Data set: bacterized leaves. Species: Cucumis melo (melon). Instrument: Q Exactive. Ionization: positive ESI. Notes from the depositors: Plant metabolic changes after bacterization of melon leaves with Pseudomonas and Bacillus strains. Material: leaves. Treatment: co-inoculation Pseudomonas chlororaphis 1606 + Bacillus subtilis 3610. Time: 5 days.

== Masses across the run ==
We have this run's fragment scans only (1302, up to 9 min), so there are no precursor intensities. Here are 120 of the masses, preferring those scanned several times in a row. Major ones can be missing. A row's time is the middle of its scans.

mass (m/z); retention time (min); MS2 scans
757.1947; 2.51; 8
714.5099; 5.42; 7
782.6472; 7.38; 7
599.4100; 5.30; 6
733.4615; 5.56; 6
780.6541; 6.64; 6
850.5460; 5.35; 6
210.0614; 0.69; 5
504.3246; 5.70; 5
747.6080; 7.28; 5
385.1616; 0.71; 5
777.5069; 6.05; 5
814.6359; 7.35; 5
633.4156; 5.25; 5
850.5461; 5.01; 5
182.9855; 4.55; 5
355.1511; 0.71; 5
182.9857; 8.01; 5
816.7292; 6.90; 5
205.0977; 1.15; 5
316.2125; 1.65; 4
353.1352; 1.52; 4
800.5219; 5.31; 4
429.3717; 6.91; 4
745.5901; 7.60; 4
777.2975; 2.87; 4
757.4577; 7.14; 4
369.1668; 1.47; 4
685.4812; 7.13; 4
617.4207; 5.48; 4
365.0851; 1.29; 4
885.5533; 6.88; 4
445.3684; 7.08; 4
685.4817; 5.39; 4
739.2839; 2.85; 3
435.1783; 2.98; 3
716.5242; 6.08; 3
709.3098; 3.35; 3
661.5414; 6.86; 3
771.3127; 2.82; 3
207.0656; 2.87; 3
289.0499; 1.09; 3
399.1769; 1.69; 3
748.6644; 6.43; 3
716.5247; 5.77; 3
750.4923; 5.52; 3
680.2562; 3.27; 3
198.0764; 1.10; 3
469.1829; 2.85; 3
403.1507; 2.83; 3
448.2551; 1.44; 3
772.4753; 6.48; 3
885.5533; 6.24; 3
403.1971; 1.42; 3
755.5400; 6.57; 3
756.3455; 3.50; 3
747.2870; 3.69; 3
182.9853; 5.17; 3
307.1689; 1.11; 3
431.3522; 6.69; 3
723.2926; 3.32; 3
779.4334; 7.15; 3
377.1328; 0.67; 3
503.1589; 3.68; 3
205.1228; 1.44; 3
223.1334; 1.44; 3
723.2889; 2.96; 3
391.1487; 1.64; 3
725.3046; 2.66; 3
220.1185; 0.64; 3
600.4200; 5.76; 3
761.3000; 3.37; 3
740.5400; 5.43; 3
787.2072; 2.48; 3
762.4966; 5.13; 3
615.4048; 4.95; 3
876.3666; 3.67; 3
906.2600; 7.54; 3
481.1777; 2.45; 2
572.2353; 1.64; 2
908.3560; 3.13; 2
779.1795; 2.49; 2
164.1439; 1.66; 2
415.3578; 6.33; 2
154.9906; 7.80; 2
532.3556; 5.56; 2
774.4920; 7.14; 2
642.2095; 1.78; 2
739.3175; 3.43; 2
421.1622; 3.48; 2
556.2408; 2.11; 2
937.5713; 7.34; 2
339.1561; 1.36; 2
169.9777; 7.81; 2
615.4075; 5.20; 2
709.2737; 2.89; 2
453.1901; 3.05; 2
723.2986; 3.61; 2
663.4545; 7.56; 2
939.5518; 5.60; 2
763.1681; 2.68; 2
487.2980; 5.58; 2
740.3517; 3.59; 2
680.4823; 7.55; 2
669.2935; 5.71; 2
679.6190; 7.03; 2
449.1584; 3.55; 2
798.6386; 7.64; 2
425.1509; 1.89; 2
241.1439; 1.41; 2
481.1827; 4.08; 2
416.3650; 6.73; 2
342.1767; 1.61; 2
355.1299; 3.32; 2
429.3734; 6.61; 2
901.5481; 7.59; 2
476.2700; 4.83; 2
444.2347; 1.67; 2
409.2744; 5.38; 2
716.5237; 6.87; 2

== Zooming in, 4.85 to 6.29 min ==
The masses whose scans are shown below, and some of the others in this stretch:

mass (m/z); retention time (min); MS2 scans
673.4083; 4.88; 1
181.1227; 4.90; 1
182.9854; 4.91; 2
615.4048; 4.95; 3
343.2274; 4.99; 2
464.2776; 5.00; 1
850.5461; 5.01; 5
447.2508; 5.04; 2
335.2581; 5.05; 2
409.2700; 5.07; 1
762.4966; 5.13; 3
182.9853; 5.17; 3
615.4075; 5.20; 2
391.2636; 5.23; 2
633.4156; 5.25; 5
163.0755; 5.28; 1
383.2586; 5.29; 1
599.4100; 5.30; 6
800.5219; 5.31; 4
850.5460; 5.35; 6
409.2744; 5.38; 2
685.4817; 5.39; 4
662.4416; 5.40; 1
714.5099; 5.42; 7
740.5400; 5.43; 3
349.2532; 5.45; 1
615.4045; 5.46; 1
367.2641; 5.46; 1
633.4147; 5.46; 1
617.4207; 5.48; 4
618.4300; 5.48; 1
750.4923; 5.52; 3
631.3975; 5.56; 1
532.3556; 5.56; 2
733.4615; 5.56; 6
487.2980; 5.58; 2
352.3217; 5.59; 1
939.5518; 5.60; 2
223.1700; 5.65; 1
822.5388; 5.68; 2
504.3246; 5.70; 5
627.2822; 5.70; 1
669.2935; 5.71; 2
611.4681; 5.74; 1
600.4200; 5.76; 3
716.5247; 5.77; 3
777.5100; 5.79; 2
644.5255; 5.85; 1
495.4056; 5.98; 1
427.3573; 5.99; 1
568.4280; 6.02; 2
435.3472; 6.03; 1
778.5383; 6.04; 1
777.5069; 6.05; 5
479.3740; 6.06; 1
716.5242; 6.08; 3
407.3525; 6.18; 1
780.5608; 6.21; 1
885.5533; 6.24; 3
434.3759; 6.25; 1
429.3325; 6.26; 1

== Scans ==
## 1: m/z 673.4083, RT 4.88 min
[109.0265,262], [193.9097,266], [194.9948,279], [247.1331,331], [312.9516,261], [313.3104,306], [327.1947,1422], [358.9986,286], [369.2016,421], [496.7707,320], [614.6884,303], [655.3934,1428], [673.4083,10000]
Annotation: Assigned product ions: 369.2016 C18H29N2O6+, 313.3104 C20H41O2+, 247.1331 C15H19O3+. Ion C37H57N2O9+, likely [M+H]+ of C37H56N2O9; structure open.

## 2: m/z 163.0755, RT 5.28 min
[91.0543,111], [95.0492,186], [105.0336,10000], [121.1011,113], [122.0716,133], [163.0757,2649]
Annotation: Ion C10H11O2+, likely [M+H]+ of C10H10O2; structure open. Estimated probability 0.89.

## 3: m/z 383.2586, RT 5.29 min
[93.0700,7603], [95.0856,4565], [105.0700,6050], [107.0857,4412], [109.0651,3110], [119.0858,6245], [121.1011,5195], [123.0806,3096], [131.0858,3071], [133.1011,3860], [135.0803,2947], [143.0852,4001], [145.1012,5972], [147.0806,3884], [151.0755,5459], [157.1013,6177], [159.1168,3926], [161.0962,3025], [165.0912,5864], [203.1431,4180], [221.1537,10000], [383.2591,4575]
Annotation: Assigned ions: 119.0858 C9H11+, 93.0700 C7H9+. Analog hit: terpestacin | CC1=CCC2(C)C(=O)C(O)=C(C(C)CO)C2CC=C(C)C(O)CCC(C)=CCC1 | [M+H-H2O]+ | delta -2.0157 | -H2. (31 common, 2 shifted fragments) Ion formula C25H35O3+. Treat the relationship as a lead only.

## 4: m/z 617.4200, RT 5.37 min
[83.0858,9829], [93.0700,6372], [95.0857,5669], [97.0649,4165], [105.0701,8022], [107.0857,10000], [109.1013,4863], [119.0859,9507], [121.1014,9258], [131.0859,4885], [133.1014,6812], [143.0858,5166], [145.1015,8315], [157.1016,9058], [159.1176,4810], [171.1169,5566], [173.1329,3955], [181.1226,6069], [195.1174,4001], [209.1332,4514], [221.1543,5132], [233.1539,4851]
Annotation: Fragments: 157.1016 C12H13+, 145.1015 C11H13+, 121.1014 C9H13+, 119.0859 C9H11+, 107.0857 C8H11+, 105.0701 C8H9+. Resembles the [M+H]+ spectrum of Antheraxanthin (CC(C=CC=C(C)C=CC1=C(C)CC(O)CC1(C)C)=CC=CC=C(C)C=CC=C(C)C=CC12OC1(C)CC(O)CC2(C)C, m/z 585.4302); the precursor differs by +O2. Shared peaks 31, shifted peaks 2. Likely C40H56O5, observed as [M+H]+. Treat the relationship as a lead only.

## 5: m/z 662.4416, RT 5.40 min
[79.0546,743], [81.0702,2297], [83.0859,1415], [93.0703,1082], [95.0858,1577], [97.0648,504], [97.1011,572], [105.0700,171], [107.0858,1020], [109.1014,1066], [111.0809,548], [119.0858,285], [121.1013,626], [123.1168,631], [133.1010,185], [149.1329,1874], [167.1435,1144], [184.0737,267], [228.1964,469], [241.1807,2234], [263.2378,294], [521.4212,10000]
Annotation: Ion formula C34H65NO9P+; adduct and structure open. Estimated probability 0.97. Class: Glycerophospholipids.

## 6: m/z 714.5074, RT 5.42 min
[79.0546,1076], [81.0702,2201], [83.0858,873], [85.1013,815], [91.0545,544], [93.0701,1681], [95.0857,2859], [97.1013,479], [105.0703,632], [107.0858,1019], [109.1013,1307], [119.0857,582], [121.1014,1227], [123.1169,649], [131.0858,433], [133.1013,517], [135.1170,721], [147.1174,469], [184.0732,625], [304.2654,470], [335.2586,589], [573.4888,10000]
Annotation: Fragments: 573.4888 C37H65O4+, 95.0857 C7H11+, 81.0702 C6H9+. Ion formula C39H73NO8P+; adduct and structure open. Estimated probability 1.00. Class: Glycerophospholipids.

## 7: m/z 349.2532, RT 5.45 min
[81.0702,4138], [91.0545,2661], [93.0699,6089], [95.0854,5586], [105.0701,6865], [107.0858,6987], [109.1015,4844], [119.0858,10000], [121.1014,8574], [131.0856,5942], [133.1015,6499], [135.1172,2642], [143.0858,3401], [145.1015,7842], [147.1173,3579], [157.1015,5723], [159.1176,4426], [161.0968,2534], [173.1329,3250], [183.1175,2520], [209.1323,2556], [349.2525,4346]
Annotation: Fragments: 145.1015 C11H13+, 121.1014 C9H13+, 119.0858 C9H11+, 107.0858 C8H11+. Ion formula C25H33O+; adduct and structure open. Estimated probability 0.91.
Possible structures (probability):
9% CC(C=O)=CC=CC=C(C)C=CC=C(C)C=CC1C(C)=CC(O)CC1(C)C as [M+H-H2O]+
4% CC(C=O)=CC=CC=C(C)C=CC=C(C)C=CC1C(C)=CC=CC1(C)C as [M+H]+ (in silico)
3% CC(C)=CC=CC(C)=CC=CC(C)=CC=CC=C(C)C=CC=C(C)C=O as [M+H]+ (in silico)
84% not listed

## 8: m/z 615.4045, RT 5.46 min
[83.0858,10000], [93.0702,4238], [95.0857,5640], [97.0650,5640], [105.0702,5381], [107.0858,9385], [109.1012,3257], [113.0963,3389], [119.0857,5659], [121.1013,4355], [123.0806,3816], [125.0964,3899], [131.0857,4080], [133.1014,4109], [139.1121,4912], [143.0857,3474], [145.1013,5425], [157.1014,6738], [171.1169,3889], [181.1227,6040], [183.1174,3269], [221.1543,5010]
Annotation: Tentative composition C40H55O5+. Another ion of the same compound would help confirm this. Estimated probability 0.89.

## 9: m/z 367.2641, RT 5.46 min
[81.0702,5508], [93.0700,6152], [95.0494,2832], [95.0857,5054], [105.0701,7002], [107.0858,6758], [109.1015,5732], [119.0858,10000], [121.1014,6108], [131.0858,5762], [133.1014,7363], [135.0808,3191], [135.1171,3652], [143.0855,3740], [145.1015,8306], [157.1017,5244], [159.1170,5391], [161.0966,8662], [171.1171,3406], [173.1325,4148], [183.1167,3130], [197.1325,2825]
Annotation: Assigned ions: 161.0966 C11H13O+, 119.0858 C9H11+. Ion formula C25H35O2+; adduct and structure open. Estimated probability 0.99. Class: Prenol lipids.
Possible structures (probability):
19% CC(C=O)=CC=CC=C(C)C=CC=C(C)C=CC1C(C)=CC(O)CC1(C)C as [M+H]+
8% CC(C=O)=CC=CC=C(C)C=CC=C(C)C=CC1(O)C(C)(C)CCCC1(C)O as [M+H-H2O]+
73% not listed

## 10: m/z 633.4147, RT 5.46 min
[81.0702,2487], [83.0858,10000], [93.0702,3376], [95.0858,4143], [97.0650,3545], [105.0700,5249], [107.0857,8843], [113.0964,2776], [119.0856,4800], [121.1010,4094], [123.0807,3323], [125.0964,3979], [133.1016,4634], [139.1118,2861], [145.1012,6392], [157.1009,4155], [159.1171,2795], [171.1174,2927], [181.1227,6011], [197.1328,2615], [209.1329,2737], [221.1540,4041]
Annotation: Assigned product ions: 181.1227 C11H17O2+, 145.1012 C11H13+, 119.0856 C9H11+, 107.0857 C8H11+, 105.0700 C8H9+, 83.0858 C6H11+. Ion formula C40H57O6+; adduct and structure open. Estimated probability 0.96.

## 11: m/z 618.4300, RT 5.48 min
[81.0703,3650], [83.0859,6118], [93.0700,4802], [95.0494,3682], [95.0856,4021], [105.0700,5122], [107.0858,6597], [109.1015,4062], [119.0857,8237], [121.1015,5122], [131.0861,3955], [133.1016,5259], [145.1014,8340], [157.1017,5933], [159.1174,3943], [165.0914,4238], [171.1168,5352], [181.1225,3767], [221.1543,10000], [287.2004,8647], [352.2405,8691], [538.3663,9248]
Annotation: Formula candidates: C36H61NO5P+ 0.20. Small ions: 157.1017 C12H13+, 145.1014 C11H13+, 119.0857 C9H11+, 107.0858 C8H11+, 83.0859 C6H11+.

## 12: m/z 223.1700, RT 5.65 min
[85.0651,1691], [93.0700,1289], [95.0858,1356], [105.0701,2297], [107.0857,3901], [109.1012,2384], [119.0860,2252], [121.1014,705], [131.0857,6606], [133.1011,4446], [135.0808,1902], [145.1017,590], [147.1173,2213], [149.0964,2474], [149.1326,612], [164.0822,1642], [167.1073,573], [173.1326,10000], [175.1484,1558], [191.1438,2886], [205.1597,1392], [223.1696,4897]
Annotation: Ion formula C14H23O2+; adduct and structure open. Estimated probability 1.00.

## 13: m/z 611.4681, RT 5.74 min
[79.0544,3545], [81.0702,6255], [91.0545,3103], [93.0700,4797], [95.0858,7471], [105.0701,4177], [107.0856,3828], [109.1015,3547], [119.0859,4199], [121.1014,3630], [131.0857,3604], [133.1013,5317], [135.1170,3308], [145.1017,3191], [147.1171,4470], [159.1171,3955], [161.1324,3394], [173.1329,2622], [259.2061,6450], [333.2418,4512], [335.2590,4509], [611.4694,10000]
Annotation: Fragment formulas: 259.2061 C18H27O+, 133.1013 C10H13+, 95.0858 C7H11+, 81.0702 C6H9+. Ion formula C39H63O5+; adduct and structure open. Estimated probability 0.99.

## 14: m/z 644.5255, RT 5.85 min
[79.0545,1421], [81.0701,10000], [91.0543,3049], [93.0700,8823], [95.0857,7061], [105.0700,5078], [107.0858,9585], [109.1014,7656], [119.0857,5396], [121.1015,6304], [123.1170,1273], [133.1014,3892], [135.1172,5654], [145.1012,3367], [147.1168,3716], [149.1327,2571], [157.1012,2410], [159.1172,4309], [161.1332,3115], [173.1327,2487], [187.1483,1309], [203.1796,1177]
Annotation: Assigned ions: 109.1014 C8H13+, 107.0858 C8H11+, 93.0700 C7H9+, 81.0701 C6H9+. Ion C40H70NO5+, likely [M+NH4]+ of C40H66O5; structure open. Estimated probability 0.93. Class: Prenol lipids.

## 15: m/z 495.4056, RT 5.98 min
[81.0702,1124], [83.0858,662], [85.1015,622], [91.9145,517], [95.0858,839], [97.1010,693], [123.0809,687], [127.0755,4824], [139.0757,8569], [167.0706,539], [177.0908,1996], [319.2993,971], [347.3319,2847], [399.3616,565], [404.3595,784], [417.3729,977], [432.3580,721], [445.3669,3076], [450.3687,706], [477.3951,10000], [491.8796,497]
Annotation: Assigned product ions: 477.3951 C30H53O4+, 445.3669 C29H49O3+, 347.3319 C24H43O+, 177.0908 C11H13O2+, 139.0757 C8H11O2+, 127.0755 C7H11O2+. Ion formula C30H55O5+; adduct and structure open. Estimated probability 0.99.

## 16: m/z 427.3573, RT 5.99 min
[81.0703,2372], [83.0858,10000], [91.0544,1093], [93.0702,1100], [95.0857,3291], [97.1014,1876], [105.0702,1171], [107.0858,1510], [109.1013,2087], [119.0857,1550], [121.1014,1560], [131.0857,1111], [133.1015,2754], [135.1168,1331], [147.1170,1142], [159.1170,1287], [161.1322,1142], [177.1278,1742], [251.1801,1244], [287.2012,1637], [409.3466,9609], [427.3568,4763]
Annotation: Fragments: 409.3466 C29H45O+, 133.1015 C10H13+, 109.1013 C8H13+, 95.0857 C7H11+, 83.0858 C6H11+, 81.0703 C6H9+. Ion C29H47O2+, likely [M+H]+ of C29H46O2; structure open. Estimated probability 0.71. Class: Steroids and steroid derivatives.

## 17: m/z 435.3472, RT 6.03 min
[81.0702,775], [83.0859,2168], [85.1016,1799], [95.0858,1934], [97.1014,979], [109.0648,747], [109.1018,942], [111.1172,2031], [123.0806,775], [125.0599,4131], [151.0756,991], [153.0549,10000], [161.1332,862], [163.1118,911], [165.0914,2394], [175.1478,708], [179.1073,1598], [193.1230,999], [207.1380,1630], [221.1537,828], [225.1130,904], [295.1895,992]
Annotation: Fragment formulas: 165.0914 C10H13O2+, 153.0549 C8H9O3+, 125.0599 C7H9O2+, 83.0859 C6H11+. Ion formula C27H47O4+; adduct and structure open. Estimated probability 0.92.

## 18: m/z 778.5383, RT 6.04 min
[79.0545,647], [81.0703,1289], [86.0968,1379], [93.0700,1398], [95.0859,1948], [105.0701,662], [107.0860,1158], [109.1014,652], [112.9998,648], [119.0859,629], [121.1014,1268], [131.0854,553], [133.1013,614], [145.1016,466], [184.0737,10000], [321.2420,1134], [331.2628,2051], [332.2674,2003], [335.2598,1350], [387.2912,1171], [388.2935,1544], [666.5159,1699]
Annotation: Assigned ions: 331.2628 C22H35O2+, 184.0737 C5H15NO4P+, 95.0859 C7H11+, 93.0700 C7H9+. PC 36:6, C44H76NO8P, [M+H]+; phosphatidylcholine by its class-specific fragments.

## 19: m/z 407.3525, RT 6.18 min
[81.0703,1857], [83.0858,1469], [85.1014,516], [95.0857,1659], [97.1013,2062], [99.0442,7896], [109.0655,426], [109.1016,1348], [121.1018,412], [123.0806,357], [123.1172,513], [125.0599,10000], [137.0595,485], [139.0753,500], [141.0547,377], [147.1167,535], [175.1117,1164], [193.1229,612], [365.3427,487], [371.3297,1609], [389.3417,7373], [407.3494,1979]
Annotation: Peaks explained: 389.3417 C26H45O2+, 125.0599 C7H9O2+, 99.0442 C5H7O2+. Ion formula C26H47O3+; adduct and structure open. Estimated probability 0.99.

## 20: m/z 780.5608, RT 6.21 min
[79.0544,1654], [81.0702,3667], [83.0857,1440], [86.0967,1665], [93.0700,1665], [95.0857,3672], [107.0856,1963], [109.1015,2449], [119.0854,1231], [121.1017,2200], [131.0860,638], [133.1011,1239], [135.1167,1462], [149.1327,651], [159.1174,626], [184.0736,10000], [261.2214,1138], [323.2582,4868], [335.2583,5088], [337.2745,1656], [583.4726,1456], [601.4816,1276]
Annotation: Peaks explained: 335.2583 C21H35O3+, 323.2582 C20H35O3+, 95.0857 C7H11+, 81.0702 C6H9+. Level 4: C44H78NO10+.

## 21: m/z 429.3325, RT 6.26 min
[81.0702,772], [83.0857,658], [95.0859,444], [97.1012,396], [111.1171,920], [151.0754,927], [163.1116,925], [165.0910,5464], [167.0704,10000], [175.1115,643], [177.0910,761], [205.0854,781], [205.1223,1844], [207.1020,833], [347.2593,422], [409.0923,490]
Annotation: Small ions: 163.1116 C11H15O+, 111.1171 C8H15+, 83.0857 C6H11+, 81.0702 C6H9+.

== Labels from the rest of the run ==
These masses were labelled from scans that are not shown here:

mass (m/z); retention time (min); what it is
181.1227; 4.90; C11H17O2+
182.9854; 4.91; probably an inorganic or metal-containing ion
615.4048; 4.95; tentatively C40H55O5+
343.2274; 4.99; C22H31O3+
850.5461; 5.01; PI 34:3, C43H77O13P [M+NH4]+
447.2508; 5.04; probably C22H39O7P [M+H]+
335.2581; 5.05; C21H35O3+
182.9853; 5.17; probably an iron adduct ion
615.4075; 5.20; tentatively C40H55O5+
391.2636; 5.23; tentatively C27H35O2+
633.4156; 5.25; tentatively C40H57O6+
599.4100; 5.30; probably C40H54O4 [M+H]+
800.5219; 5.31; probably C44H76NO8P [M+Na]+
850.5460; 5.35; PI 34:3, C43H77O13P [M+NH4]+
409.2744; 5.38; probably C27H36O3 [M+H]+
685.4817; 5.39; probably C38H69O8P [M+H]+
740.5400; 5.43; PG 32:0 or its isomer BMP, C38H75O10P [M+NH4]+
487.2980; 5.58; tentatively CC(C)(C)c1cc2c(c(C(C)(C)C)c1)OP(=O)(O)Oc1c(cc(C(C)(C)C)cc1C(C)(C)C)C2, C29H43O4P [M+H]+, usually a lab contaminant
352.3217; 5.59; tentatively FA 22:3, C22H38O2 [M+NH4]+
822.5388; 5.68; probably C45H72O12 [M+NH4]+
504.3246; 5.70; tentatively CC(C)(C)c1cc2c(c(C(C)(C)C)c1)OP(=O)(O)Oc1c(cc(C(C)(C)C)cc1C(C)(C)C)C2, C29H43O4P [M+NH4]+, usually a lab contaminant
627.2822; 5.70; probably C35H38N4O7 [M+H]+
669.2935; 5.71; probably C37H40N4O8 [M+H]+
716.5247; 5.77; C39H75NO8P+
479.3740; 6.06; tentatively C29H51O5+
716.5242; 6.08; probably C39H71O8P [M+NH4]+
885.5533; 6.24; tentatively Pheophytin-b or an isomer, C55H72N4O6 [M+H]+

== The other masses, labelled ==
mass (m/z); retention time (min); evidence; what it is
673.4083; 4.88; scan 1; probably C37H56N2O9 [M+H]+
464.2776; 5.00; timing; probably [M+NH4]+ of the molecule that gives 447.2508 (C22H39O7P)
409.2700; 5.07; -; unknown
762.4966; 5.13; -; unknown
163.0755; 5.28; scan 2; probably C10H10O2 [M+H]+
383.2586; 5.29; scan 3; C25H35O3+
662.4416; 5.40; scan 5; C34H65NO9P+
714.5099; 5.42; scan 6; C39H73NO8P+
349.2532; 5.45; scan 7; C25H33O+
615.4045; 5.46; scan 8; tentatively C40H55O5+
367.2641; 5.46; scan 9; C25H35O2+
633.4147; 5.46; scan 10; C40H57O6+
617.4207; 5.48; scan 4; probably C40H56O5 [M+H]+
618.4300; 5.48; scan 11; unknown
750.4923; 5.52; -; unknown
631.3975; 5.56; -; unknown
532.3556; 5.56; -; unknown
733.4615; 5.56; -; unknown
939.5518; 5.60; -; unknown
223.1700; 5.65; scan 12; C14H23O2+
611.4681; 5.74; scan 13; C39H63O5+
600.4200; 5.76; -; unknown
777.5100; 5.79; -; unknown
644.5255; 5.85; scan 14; probably C40H66O5 [M+NH4]+
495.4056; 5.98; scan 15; C30H55O5+
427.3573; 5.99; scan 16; probably C29H46O2 [M+H]+
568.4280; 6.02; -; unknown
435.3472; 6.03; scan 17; C27H47O4+
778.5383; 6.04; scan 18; PC 36:6, C44H76NO8P [M+H]+
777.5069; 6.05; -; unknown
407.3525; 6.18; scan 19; C26H47O3+
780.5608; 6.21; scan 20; C44H78NO10+
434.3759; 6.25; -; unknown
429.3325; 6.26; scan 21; unknown

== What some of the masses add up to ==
- At 5.04 min, 2 masses probably come from one molecule, C22H39O7P: 447.2508 [M+H]+ and 464.2776 [M+NH4]+.